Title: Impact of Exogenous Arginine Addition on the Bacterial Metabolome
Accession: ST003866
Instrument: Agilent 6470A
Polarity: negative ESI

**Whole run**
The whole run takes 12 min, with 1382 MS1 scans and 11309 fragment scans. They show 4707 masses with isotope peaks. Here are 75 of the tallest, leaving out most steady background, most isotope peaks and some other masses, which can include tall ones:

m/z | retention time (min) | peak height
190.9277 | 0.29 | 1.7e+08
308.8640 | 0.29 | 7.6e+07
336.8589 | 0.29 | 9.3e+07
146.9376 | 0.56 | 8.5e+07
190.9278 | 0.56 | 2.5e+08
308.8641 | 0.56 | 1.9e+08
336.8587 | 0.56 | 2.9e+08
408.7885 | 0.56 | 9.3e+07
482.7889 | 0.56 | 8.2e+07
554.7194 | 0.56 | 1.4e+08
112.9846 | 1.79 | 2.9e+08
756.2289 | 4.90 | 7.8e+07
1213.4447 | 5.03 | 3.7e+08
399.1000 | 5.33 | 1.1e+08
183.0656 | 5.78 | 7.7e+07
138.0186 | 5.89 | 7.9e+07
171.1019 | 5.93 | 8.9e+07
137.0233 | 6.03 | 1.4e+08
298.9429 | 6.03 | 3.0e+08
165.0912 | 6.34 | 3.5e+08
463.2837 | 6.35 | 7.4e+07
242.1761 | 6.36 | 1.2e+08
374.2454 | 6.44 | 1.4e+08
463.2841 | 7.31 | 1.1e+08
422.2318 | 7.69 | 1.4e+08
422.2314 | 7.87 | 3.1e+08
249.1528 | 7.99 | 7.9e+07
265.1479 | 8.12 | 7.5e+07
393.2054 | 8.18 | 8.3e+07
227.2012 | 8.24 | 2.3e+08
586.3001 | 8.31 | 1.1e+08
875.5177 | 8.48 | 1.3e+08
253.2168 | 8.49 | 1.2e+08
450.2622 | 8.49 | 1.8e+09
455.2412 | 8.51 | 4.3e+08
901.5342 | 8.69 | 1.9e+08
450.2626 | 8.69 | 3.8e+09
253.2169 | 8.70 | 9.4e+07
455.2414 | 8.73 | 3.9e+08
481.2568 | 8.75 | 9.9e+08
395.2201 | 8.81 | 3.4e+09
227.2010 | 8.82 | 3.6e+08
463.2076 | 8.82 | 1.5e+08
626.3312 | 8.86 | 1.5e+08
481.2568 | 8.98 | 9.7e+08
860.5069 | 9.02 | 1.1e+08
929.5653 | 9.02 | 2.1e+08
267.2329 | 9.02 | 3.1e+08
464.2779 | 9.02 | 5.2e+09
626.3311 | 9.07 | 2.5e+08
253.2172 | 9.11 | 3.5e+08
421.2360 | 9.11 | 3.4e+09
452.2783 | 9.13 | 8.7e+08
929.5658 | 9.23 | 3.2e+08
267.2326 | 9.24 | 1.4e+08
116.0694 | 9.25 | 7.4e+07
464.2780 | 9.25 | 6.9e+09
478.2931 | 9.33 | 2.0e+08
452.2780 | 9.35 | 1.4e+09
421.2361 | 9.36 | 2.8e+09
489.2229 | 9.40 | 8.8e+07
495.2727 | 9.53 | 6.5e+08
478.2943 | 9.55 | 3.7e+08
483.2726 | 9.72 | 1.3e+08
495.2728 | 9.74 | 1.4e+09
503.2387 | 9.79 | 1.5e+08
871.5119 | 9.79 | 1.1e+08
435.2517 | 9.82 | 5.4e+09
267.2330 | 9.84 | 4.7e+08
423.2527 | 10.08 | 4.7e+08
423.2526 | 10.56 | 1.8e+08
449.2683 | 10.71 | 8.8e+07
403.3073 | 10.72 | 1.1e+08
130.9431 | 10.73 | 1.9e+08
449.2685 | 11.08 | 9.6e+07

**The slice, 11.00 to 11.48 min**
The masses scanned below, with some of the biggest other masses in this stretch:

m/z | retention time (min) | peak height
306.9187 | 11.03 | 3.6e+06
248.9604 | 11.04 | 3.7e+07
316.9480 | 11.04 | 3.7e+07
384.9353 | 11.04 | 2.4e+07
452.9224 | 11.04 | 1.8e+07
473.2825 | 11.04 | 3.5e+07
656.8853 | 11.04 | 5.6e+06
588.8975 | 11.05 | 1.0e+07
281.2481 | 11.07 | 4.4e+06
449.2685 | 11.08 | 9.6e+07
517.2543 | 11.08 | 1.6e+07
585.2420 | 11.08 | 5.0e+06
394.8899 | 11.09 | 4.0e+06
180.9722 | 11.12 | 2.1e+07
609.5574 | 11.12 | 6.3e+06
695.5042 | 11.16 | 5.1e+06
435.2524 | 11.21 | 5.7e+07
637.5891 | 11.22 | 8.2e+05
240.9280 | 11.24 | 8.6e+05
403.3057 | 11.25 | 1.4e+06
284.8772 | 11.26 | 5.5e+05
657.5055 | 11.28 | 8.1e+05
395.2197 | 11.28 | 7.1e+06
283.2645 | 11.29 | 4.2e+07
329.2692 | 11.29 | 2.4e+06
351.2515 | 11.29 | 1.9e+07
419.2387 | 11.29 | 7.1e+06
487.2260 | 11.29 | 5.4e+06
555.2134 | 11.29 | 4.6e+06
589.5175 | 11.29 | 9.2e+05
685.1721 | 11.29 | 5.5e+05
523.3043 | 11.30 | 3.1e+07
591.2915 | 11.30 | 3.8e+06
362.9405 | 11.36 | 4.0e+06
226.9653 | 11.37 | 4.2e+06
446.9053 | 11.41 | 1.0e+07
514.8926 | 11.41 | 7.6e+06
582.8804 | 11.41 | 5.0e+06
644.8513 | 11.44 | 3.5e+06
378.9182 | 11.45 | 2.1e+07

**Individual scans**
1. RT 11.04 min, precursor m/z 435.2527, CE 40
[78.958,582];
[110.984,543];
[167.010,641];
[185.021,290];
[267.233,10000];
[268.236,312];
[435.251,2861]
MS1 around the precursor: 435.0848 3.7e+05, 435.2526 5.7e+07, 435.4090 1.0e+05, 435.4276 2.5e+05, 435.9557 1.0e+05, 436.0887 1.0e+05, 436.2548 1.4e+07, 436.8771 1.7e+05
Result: Assigned ions: 267.233 C17H31O2-, 167.010 C4H8O5P-, 110.984 CH4O4P-, 78.958 O3P-. Lipid LPA 18:1 (C21H41O7P, [M-H]-); chains and positions are not fixed.

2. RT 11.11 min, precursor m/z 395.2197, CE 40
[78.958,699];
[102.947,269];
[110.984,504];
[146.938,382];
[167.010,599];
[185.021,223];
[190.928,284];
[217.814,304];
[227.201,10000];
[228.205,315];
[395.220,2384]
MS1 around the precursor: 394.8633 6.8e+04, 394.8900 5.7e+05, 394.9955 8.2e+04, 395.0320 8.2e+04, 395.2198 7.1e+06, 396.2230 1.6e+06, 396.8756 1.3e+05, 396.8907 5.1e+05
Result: Peaks explained: 227.201 C14H27O2-, 167.010 C4H8O5P-, 110.984 CH4O4P-, 78.958 O3P-. Ion C18H36O7P-, likely [M-H]- of C18H37O7P; structure open. Likely class: Glycerophospholipids.
Chance of each structure for C18H37O7P [M-H]-: CCCCCCCCCCCCCC(=O)OCC(O)COP(=O)(O)OC (in silico) 0.14; (2-methoxy-3-phosphonooxypropyl) tetradecanoate, CCCCCCCCCCCCCC(=O)OCC(COP(=O)(O)O)OC 0.05; CCCCCCCCCCCCCC(=O)OC(CO)COP(=O)(O)OC (in silico) 0.04; not listed 0.77

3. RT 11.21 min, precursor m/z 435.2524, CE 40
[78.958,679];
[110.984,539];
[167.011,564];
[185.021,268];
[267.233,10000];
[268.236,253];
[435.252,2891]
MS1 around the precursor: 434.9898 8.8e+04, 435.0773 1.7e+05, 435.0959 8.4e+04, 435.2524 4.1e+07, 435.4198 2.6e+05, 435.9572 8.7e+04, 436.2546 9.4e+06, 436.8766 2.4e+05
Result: Fragments: 267.233 C17H31O2-, 167.011 C4H8O5P-, 110.984 CH4O4P-, 78.958 O3P-. Lipid LPA 18:1 (C21H41O7P, [M-H]-); chains and positions are not fixed.

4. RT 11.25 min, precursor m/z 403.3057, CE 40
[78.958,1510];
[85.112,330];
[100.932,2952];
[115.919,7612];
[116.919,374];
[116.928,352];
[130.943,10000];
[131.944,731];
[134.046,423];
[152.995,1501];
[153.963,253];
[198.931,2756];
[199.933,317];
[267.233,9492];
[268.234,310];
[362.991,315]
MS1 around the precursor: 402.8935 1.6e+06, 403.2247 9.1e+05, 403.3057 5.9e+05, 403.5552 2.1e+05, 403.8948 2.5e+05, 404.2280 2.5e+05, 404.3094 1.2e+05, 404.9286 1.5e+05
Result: Best ion formula, uncertain: C22H43O6-. Some main peaks are unassigned, so the spectrum may be mixed. The spectrum may be mixed.

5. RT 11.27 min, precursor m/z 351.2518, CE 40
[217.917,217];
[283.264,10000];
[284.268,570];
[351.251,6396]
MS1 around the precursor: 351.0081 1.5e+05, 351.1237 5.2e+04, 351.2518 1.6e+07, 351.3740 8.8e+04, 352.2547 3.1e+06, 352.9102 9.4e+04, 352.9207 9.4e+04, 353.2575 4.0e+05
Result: The ion is C19H36NaO4-. This ion alone may not settle the call.

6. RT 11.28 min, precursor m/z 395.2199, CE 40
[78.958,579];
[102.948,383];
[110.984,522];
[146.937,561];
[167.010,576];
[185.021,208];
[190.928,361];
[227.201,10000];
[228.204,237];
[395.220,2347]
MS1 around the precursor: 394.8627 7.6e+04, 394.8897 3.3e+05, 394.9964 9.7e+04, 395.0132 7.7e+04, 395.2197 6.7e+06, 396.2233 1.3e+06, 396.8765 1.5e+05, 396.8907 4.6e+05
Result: Ion C18H36O7P-, likely [M-H]- of C18H37O7P; structure open. Likely class: Glycerophospholipids.
Chance of each structure for C18H37O7P [M-H]-: CCCCCCCCCCCCCC(=O)OCC(O)COP(=O)(O)OC (in silico) 0.14; (2-methoxy-3-phosphonooxypropyl) tetradecanoate, CCCCCCCCCCCCCC(=O)OCC(COP(=O)(O)O)OC 0.05; CCCCCCCCCCCCCC(=O)OC(CO)COP(=O)(O)OC (in silico) 0.04; not listed 0.77

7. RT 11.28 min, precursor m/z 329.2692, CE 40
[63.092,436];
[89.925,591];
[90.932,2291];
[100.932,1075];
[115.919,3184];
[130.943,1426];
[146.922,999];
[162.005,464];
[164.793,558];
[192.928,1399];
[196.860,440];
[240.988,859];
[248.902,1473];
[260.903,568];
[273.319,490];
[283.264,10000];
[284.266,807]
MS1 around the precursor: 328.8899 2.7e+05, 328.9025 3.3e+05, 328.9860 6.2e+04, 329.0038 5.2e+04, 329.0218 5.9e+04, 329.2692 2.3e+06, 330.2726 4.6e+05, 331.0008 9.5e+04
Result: The ion is C19H37O4-.

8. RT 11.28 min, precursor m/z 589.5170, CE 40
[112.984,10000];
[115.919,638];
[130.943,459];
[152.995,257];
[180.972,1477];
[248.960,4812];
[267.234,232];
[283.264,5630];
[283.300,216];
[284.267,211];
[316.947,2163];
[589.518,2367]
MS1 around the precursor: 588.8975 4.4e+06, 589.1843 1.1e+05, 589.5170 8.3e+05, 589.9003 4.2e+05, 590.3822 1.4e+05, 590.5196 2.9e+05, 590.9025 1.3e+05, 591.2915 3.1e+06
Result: Comes out with scan 7, and together they fit one molecule, C18H36O2, as [M+HCOO]- there and [2M+Na-2H]- here. Without that clue: Reads as inorganic or metal-containing ion. The spectrum may be mixed.

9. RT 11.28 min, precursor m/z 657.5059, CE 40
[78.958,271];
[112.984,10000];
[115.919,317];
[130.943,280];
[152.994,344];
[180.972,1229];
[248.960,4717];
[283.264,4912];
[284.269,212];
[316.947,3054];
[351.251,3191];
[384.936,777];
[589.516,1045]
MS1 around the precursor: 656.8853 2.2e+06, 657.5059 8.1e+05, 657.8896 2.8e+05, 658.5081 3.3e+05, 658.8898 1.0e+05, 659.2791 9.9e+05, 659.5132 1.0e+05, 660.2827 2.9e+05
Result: Reads as inorganic or metal-containing ion. The spectrum may be mixed.

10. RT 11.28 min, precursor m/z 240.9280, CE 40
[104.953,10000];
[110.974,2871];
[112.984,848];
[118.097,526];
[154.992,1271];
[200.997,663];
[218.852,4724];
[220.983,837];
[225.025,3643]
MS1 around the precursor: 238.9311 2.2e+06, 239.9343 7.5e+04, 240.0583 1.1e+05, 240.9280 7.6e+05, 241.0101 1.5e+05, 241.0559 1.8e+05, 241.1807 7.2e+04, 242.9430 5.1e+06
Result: Reads as inorganic or metal-containing ion.

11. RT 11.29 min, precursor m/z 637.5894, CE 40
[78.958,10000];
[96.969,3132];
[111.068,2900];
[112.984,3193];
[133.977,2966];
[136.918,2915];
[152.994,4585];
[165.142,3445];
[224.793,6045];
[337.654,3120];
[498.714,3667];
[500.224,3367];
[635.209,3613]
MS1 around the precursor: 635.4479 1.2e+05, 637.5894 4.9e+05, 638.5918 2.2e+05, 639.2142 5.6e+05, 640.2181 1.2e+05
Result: Reads as inorganic or metal-containing ion.

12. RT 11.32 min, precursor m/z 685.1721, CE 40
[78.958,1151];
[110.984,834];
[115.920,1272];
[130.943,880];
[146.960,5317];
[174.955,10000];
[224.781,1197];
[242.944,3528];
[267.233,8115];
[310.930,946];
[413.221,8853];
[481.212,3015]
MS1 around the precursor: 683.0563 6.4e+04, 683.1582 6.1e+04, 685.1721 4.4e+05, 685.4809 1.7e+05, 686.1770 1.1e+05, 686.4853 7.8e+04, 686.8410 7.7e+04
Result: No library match. Formula candidates: C21H38N2O21P-, score 0.08.

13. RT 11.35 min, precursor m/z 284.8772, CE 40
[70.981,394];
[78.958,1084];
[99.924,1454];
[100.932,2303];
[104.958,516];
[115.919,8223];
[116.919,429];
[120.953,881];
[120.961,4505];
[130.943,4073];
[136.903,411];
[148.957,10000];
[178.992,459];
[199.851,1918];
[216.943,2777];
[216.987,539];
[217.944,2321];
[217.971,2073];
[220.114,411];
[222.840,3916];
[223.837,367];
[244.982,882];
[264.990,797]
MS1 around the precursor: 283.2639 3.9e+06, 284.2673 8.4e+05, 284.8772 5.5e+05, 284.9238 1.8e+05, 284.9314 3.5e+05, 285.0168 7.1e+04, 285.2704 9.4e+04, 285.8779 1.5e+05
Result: Reads as inorganic or metal-containing ion. The spectrum may be mixed.

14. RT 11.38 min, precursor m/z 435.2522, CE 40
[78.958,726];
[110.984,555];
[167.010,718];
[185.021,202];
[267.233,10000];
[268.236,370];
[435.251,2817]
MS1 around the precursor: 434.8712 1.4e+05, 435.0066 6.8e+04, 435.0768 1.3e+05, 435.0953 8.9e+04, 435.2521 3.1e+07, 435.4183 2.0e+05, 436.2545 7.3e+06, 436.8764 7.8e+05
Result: Fragment formulas: 267.233 C17H31O2-, 167.010 C4H8O5P-, 78.958 O3P-. Lipid LPA 18:1 (C21H41O7P, [M-H]-); chains and positions are not fixed.

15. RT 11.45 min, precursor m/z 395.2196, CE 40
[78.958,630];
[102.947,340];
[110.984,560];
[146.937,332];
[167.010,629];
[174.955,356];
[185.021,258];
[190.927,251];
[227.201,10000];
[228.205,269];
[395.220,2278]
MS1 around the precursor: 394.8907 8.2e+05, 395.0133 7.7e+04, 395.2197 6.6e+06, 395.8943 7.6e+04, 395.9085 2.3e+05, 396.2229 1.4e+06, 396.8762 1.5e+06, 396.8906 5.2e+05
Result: Assigned product ions: 227.201 C14H27O2-, 167.010 C4H8O5P-, 78.958 O3P-. Ion C18H36O7P-, likely [M-H]- of C18H37O7P; structure open. Likely class: Glycerophospholipids.
Chance of each structure for C18H37O7P [M-H]-: CCCCCCCCCCCCCC(=O)OCC(O)COP(=O)(O)OC (in silico) 0.14; (2-methoxy-3-phosphonooxypropyl) tetradecanoate, CCCCCCCCCCCCCC(=O)OCC(COP(=O)(O)O)OC 0.05; CCCCCCCCCCCCCC(=O)OC(CO)COP(=O)(O)OC (in silico) 0.04; not listed 0.77

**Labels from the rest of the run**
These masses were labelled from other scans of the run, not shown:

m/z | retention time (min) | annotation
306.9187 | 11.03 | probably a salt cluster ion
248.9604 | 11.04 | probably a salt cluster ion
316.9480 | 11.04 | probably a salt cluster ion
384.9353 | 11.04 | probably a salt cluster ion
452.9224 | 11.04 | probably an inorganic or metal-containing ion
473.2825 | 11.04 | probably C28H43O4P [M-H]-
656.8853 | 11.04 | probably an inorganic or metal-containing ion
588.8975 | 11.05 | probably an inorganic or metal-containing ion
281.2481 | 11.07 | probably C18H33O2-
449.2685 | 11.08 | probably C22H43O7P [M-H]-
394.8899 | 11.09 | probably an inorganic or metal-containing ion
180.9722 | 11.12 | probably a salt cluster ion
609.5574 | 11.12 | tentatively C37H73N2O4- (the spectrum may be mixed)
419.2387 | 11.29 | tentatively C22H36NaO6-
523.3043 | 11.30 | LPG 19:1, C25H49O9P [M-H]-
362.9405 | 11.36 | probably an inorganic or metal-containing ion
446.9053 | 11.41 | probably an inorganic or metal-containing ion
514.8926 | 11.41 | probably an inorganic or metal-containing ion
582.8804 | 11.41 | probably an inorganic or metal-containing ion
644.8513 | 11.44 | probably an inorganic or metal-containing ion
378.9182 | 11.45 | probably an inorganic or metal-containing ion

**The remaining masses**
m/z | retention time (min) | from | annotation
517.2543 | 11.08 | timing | probably [M-H+HCOONa]- of the molecule that gives 449.2685 (C22H43O7P)
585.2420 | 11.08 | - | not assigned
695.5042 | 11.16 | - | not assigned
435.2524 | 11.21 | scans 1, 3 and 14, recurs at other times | LPA 18:1, C21H41O7P [M-H]- (perhaps background, or a peak's tail)
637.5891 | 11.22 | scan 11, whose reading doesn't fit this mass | not assigned
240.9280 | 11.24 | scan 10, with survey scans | probably an isotope peak of 238.9311
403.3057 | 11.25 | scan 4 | tentatively C22H43O6- (the spectrum may be mixed)
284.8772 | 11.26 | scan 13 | probably an inorganic or metal-containing ion
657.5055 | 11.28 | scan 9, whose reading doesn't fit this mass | not assigned
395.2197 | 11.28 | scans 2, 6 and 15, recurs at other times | probably C18H37O7P [M-H]- (perhaps background, or a peak's tail)
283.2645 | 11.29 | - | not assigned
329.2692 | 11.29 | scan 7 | probably C19H37O4-, which with 351.2515 and 589.5175 fits [M+HCOO]- of C18H36O2
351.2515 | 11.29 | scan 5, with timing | probably [M-H+HCOONa]- of the molecule that gives 329.2692 (C18H36O2)
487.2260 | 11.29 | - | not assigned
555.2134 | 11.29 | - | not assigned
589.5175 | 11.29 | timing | probably [2M+Na-2H]- of the molecule that gives 329.2692 (C18H36O2)
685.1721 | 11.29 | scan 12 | not assigned
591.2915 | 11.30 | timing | probably [M-H+HCOONa]- of the molecule that gives 523.3043 (LPG 19:1)
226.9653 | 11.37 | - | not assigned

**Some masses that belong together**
- At 11.08 min, 2 masses probably come from one molecule, C22H43O7P: 449.2685 [M-H]- and 517.2543 [M-H+HCOONa]-.
- At 11.29 min, 3 masses probably come from one molecule, C18H36O2: 329.2692 [M+HCOO]-, 351.2515 [M-H+HCOONa]- and 589.5175 [2M+Na-2H]-.
- At 11.30 min, 2 masses probably come from one molecule, LPG 19:1 (C25H49O9P): 523.3043 [M-H]- and 591.2915 [M-H+HCOONa]-.